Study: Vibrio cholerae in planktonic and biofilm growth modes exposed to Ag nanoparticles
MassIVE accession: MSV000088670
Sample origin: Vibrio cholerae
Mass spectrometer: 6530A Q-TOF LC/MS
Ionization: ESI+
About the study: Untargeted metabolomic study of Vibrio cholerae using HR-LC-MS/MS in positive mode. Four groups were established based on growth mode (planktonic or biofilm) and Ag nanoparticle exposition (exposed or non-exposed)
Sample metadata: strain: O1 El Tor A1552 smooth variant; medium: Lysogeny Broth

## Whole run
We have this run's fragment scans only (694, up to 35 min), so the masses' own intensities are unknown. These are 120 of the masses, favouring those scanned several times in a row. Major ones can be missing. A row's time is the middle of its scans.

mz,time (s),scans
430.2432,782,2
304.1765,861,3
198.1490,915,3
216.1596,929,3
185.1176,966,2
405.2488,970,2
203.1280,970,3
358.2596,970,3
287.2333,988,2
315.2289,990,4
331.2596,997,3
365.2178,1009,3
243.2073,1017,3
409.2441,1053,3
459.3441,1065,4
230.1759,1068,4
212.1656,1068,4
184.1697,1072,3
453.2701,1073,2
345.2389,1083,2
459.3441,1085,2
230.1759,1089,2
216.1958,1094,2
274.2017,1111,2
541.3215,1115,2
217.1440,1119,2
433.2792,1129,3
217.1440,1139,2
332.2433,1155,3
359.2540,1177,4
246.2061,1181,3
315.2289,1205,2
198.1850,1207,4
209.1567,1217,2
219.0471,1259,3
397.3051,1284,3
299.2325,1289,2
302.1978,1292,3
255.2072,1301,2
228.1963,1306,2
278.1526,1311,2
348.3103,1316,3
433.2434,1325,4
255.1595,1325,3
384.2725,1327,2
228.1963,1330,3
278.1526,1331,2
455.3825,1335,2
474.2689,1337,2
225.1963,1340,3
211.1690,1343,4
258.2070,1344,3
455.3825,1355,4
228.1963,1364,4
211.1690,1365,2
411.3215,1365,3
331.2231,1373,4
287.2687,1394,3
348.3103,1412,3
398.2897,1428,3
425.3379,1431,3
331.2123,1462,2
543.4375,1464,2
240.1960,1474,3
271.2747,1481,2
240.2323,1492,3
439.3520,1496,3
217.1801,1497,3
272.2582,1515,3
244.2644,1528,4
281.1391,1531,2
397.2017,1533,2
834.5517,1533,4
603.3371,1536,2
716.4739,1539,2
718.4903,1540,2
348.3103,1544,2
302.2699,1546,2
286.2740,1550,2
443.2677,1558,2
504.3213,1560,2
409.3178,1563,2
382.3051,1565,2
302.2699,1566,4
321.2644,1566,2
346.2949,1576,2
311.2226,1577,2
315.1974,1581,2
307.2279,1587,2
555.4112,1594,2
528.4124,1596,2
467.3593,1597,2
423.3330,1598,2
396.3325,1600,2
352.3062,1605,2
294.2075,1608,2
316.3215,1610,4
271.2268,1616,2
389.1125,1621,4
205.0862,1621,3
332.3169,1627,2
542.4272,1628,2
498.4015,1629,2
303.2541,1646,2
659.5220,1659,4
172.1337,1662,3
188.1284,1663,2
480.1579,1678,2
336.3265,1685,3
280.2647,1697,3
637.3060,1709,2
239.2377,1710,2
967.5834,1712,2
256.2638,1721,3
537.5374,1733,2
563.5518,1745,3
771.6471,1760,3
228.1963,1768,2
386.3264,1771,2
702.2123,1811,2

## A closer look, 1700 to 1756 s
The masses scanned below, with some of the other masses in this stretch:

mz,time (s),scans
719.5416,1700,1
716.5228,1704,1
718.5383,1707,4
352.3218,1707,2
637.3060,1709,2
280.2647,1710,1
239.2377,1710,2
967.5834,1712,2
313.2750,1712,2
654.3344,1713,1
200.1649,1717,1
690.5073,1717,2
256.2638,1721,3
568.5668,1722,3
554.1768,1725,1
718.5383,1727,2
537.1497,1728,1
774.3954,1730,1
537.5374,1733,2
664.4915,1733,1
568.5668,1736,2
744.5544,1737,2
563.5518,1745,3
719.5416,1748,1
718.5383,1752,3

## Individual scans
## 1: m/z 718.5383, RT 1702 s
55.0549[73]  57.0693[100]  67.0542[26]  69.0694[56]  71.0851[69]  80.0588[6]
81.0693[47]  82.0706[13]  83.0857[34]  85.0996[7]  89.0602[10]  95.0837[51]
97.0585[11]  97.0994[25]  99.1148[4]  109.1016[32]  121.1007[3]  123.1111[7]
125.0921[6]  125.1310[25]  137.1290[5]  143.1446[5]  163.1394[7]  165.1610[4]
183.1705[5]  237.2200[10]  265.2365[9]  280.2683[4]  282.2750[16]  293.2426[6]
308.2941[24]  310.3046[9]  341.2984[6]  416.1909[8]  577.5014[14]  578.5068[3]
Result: [M+H]+ of PE 34:1, C39H76NO8P.
Peaks:
  m/z 55.0549 C4H7+
  m/z 57.0693 C4H9+
  m/z 67.0542 C5H7+
  m/z 69.0694 C5H9+
  m/z 71.0851 C5H11+
  m/z 81.0693 C6H9+
  m/z 83.0857 C6H11+
  m/z 85.0996 C6H13+
  m/z 95.0837 C7H11+
  m/z 97.0994 C7H13+
  m/z 109.1016 C8H13+
  m/z 125.1310 C9H17+
  m/z 237.2200 C16H29O+
  m/z 282.2750 C18H36NO+
  m/z 308.2941 C20H38NO+

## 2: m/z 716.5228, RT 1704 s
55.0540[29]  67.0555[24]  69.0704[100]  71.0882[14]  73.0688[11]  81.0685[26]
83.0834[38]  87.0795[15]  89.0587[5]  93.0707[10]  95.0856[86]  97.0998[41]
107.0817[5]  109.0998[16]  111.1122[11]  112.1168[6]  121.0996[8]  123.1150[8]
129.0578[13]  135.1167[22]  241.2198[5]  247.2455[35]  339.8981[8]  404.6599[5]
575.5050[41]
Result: PE 34:2, C39H74NO8P, [M+H]+; phosphatidylethanolamine by its class-specific fragments.
Peaks:
  m/z 55.0540 C4H7+
  m/z 67.0555 C5H7+
  m/z 69.0704 C5H9+
  m/z 81.0685 C6H9+
  m/z 87.0795 C5H11O+
  m/z 93.0707 C7H9+
  m/z 95.0856 C7H11+
  m/z 97.0998 C7H13+
  m/z 109.0998 C8H13+
  m/z 121.0996 C9H13+
  m/z 123.1150 C9H15+
  m/z 135.1167 C10H15+
  m/z 575.5050 C37H67O4+

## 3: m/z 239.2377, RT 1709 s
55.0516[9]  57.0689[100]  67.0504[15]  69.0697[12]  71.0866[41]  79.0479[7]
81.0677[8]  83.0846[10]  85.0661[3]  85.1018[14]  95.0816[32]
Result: The ion is C16H31O+. Likely class: Fatty Acyls.
Peaks:
  m/z 57.0689 C4H9+
  m/z 69.0697 C5H9+
  m/z 71.0866 C5H11+
  m/z 83.0846 C6H11+
  m/z 85.1018 C6H13+

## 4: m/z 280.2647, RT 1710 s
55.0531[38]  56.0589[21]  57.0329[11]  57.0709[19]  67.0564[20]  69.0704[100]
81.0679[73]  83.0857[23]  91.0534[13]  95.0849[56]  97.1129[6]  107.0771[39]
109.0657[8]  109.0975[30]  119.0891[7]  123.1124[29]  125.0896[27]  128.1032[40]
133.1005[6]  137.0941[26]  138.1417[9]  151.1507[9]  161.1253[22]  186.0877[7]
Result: The ion is C18H34NO+.
Peaks:
  m/z 55.0531 C4H7+
  m/z 57.0329 C3H5O+
  m/z 57.0709 C4H9+
  m/z 69.0704 C5H9+
  m/z 81.0679 C6H9+
  m/z 83.0857 C6H11+
  m/z 91.0534 C7H7+
  m/z 95.0849 C7H11+
  m/z 109.0657 C7H9O+
  m/z 133.1005 C10H13+
  m/z 137.0941 C9H13O+

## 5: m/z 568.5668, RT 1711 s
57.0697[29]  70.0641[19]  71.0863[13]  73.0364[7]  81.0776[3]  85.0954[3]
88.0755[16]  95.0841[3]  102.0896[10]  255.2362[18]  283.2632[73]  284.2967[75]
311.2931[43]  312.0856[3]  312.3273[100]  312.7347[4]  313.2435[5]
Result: The ion is C36H74NO3+.
Peaks:
  m/z 57.0697 C4H9+
  m/z 71.0863 C5H11+
  m/z 283.2632 C18H35O2+
  m/z 311.2931 C20H39O2+
  m/z 312.3273 C20H42NO+

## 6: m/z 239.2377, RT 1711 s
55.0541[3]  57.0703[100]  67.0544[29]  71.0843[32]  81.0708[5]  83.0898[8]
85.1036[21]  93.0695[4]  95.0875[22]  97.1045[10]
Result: The ion is C16H31O+. Likely class: Fatty Acyls.
Peaks:
  m/z 57.0703 C4H9+
  m/z 67.0544 C5H7+
  m/z 71.0843 C5H11+
  m/z 81.0708 C6H9+

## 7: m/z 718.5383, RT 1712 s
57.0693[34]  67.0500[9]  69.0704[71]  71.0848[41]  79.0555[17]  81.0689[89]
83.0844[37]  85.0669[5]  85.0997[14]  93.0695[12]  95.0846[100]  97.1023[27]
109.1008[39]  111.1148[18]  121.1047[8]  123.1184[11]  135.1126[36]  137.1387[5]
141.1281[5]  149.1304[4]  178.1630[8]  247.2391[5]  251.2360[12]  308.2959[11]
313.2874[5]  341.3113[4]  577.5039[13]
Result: [M+H]+ of PE 34:1, C39H76NO8P.
Peaks:
  m/z 57.0693 C4H9+
  m/z 69.0704 C5H9+
  m/z 71.0848 C5H11+
  m/z 79.0555 C6H7+
  m/z 81.0689 C6H9+
  m/z 83.0844 C6H11+
  m/z 85.0997 C6H13+
  m/z 93.0695 C7H9+
  m/z 95.0846 C7H11+
  m/z 97.1023 C7H13+
  m/z 109.1008 C8H13+
  m/z 111.1148 C8H15+
  m/z 141.1281 C9H17O+
  m/z 149.1304 C11H17+
  m/z 247.2391 C18H31+
  m/z 251.2360 C17H31O+
  m/z 308.2959 C20H38NO+
  m/z 313.2874 C23H37+

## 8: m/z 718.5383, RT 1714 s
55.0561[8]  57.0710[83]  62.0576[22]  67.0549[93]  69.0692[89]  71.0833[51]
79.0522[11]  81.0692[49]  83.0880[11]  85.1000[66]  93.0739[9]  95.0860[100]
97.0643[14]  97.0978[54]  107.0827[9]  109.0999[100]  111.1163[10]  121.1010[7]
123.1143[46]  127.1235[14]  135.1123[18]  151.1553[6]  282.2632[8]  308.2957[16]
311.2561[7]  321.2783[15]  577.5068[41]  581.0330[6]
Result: [M+H]+ of PE 34:1, C39H76NO8P.
Peaks:
  m/z 57.0710 C4H9+
  m/z 67.0549 C5H7+
  m/z 69.0692 C5H9+
  m/z 79.0522 C6H7+
  m/z 81.0692 C6H9+
  m/z 85.1000 C6H13+
  m/z 95.0860 C7H11+
  m/z 97.0643 C6H9O+
  m/z 109.0999 C8H13+
  m/z 111.1163 C8H15+
  m/z 121.1010 C9H13+
  m/z 308.2957 C20H38NO+
  m/z 311.2561 C19H35O3+
  m/z 321.2783 C21H37O2+

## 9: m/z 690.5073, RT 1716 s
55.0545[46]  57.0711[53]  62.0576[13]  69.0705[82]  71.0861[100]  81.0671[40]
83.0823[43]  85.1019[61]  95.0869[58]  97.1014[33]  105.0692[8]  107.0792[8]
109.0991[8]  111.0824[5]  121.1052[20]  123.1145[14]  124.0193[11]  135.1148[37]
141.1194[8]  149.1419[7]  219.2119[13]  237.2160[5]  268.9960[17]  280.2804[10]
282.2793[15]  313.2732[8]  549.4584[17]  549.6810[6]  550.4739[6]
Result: [M+H]+ of PE 32:1, C37H72NO8P.
Peaks:
  m/z 55.0545 C4H7+
  m/z 57.0711 C4H9+
  m/z 69.0705 C5H9+
  m/z 71.0861 C5H11+
  m/z 85.1019 C6H13+
  m/z 97.1014 C7H13+
  m/z 105.0692 C8H9+
  m/z 109.0991 C8H13+
  m/z 135.1148 C10H15+
  m/z 219.2119 C16H27+
  m/z 282.2793 C18H36NO+
  m/z 313.2732 C19H37O3+
  m/z 549.4584 C31H66O5P+

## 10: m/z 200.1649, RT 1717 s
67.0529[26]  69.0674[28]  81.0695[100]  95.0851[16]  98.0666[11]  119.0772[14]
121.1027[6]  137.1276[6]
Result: The ion is C11H22NO2+.
Peaks:
  m/z 67.0529 C5H7+
  m/z 81.0695 C6H9+
  m/z 95.0851 C7H11+

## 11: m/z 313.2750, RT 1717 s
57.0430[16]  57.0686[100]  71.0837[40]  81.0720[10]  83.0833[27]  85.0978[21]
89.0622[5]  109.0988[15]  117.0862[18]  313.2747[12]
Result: The ion is C19H37O3+. May be an in-source fragment.
Peaks:
  m/z 57.0686 C4H9+
  m/z 71.0837 C5H11+
  m/z 313.2747 C19H37O3+ precursor

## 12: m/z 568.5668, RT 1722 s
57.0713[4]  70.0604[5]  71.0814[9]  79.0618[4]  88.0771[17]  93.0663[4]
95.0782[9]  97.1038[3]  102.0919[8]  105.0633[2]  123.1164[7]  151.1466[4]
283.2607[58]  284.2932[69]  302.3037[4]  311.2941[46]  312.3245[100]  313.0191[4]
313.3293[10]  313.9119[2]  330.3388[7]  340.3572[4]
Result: The ion is C36H74NO3+. Likely class: Fatty Acyls.
Peaks:
  m/z 123.1164 C9H15+
  m/z 283.2607 C18H35O2+
  m/z 284.2932 C18H38NO+
  m/z 311.2941 C20H39O2+
  m/z 312.3245 C20H42NO+
  m/z 340.3572 C22H46NO+

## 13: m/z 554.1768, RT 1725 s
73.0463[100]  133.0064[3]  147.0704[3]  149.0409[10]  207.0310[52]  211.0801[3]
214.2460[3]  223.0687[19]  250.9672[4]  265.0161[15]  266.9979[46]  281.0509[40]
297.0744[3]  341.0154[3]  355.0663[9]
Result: Likely siloxane background ion.

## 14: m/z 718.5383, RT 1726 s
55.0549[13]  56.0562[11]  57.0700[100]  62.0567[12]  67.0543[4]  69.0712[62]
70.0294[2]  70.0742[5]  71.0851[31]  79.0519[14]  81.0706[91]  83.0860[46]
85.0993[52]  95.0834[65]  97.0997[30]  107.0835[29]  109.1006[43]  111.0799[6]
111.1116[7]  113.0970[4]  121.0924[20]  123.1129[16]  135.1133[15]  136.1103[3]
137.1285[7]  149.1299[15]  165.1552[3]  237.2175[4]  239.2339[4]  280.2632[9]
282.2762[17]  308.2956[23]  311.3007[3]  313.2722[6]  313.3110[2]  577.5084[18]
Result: The ion is C39H77NO8P+.
Peaks:
  m/z 55.0549 C4H7+
  m/z 57.0700 C4H9+
  m/z 69.0712 C5H9+
  m/z 71.0851 C5H11+
  m/z 81.0706 C6H9+
  m/z 83.0860 C6H11+
  m/z 85.0993 C6H13+
  m/z 97.0997 C7H13+
  m/z 107.0835 C8H11+
  m/z 109.1006 C8H13+
  m/z 111.0799 C7H11O+
  m/z 239.2339 C16H31O+
  m/z 280.2632 C18H34NO+
  m/z 282.2762 C18H36NO+
  m/z 308.2956 C20H38NO+
  m/z 313.2722 C19H37O3+

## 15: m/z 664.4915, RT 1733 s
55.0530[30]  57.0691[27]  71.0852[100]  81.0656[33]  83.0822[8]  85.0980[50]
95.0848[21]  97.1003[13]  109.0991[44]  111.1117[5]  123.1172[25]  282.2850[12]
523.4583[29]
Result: The ion is C35H71NO8P+.
Peaks:
  m/z 55.0530 C4H7+
  m/z 57.0691 C4H9+
  m/z 71.0852 C5H11+
  m/z 95.0848 C7H11+
  m/z 97.1003 C7H13+
  m/z 109.0991 C8H13+
  m/z 123.1172 C9H15+

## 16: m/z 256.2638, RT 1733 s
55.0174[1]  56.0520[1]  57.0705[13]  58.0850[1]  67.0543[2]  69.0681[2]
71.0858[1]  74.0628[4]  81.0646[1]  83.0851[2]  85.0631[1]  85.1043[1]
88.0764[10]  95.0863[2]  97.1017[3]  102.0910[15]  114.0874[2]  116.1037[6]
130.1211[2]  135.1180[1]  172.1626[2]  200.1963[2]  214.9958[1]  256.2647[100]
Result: The ion is C16H34NO+. May be an in-source fragment.
Peaks:
  m/z 55.0174 C3H3O+
  m/z 57.0705 C4H9+
  m/z 67.0543 C5H7+
  m/z 69.0681 C5H9+
  m/z 71.0858 C5H11+
  m/z 83.0851 C6H11+
  m/z 85.0631 C5H9O+
  m/z 88.0764 C4H10NO+
  m/z 95.0863 C7H11+
  m/z 97.1017 C7H13+
  m/z 102.0910 C5H12NO+
  m/z 130.1211 C7H16NO+
  m/z 256.2647 C16H34NO+ precursor

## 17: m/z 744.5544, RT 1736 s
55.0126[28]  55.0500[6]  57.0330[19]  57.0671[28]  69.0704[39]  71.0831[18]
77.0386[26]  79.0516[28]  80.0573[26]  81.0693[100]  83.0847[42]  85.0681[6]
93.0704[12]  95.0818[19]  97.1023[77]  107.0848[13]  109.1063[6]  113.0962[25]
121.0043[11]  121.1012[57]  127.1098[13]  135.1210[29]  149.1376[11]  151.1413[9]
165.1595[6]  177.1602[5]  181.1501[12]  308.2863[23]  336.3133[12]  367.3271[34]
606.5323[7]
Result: The ion is C41H79NO8P+.
Peaks:
  m/z 57.0330 C3H5O+
  m/z 69.0704 C5H9+
  m/z 77.0386 C6H5+
  m/z 81.0693 C6H9+
  m/z 83.0847 C6H11+
  m/z 93.0704 C7H9+
  m/z 97.1023 C7H13+
  m/z 107.0848 C8H11+
  m/z 113.0962 C7H13O+
  m/z 121.0043 C3H6O3P+
  m/z 121.1012 C9H13+
  m/z 127.1098 C8H15O+

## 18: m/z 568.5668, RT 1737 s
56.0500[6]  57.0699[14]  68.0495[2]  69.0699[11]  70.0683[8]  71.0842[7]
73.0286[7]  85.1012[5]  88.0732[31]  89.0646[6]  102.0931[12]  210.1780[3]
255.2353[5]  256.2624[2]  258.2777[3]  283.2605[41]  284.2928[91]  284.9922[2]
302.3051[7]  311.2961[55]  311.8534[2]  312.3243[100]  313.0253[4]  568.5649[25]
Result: The ion is C36H74NO3+.
Peaks:
  m/z 57.0699 C4H9+
  m/z 69.0699 C5H9+
  m/z 71.0842 C5H11+
  m/z 73.0286 C3H5O2+
  m/z 85.1012 C6H13+
  m/z 283.2605 C18H35O2+
  m/z 284.2928 C18H38NO+
  m/z 302.3051 C18H40NO2+
  m/z 311.2961 C20H39O2+
  m/z 312.3243 C20H42NO+
  m/z 568.5649 C36H74NO3+ precursor

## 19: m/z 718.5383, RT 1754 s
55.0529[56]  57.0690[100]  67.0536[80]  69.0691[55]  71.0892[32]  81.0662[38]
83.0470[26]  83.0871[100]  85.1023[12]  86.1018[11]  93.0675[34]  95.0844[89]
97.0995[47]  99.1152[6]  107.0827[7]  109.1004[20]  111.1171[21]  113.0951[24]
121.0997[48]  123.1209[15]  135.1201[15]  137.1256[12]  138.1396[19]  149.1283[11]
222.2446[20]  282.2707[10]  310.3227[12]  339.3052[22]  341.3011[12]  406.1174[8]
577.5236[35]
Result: Lipid: PE 34:1 (C39H76NO8P, [M+H]+).
Peaks:
  m/z 55.0529 C4H7+
  m/z 57.0690 C4H9+
  m/z 67.0536 C5H7+
  m/z 69.0691 C5H9+
  m/z 85.1023 C6H13+
  m/z 95.0844 C7H11+
  m/z 97.0995 C7H13+
  m/z 99.1152 C7H15+
  m/z 109.1004 C8H13+
  m/z 111.1171 C8H15+
  m/z 113.0951 C7H13O+
  m/z 121.0997 C9H13+
  m/z 339.3052 C25H39+
  m/z 341.3011 C21H41O3+
  m/z 577.5236 C34H74O4P+

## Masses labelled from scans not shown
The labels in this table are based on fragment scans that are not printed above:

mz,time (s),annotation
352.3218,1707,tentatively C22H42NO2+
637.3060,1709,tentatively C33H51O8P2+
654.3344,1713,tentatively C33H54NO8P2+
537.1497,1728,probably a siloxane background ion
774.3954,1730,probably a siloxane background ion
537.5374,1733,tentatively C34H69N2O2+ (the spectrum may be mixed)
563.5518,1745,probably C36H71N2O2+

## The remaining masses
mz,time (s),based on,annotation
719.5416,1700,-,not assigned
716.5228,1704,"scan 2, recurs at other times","PE 34:2, C39H74NO8P [M+H]+ (perhaps background, or a peak's tail)"
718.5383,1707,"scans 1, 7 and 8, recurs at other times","PE 34:1, C39H76NO8P [M+H]+ (perhaps background, or a peak's tail)"
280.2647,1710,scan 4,C18H34NO+
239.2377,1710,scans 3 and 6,C16H31O+
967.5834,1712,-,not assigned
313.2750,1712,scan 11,C19H37O3+
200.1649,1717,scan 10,C11H22NO2+
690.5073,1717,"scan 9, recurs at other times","PE 32:1, C37H72NO8P [M+H]+ (perhaps background, or a peak's tail)"
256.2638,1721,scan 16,C16H34NO+
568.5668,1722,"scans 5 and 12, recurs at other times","C36H74NO3+ (perhaps background, or a peak's tail)"
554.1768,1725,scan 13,probably a siloxane background ion
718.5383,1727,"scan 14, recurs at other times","C39H77NO8P+ (perhaps background, or a peak's tail)"
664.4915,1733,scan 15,C35H71NO8P+
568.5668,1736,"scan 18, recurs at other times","C36H74NO3+ (perhaps background, or a peak's tail)"
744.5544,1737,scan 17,C41H79NO8P+
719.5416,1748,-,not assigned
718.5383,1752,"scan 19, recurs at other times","PE 34:1, C39H76NO8P [M+H]+ (perhaps background, or a peak's tail)"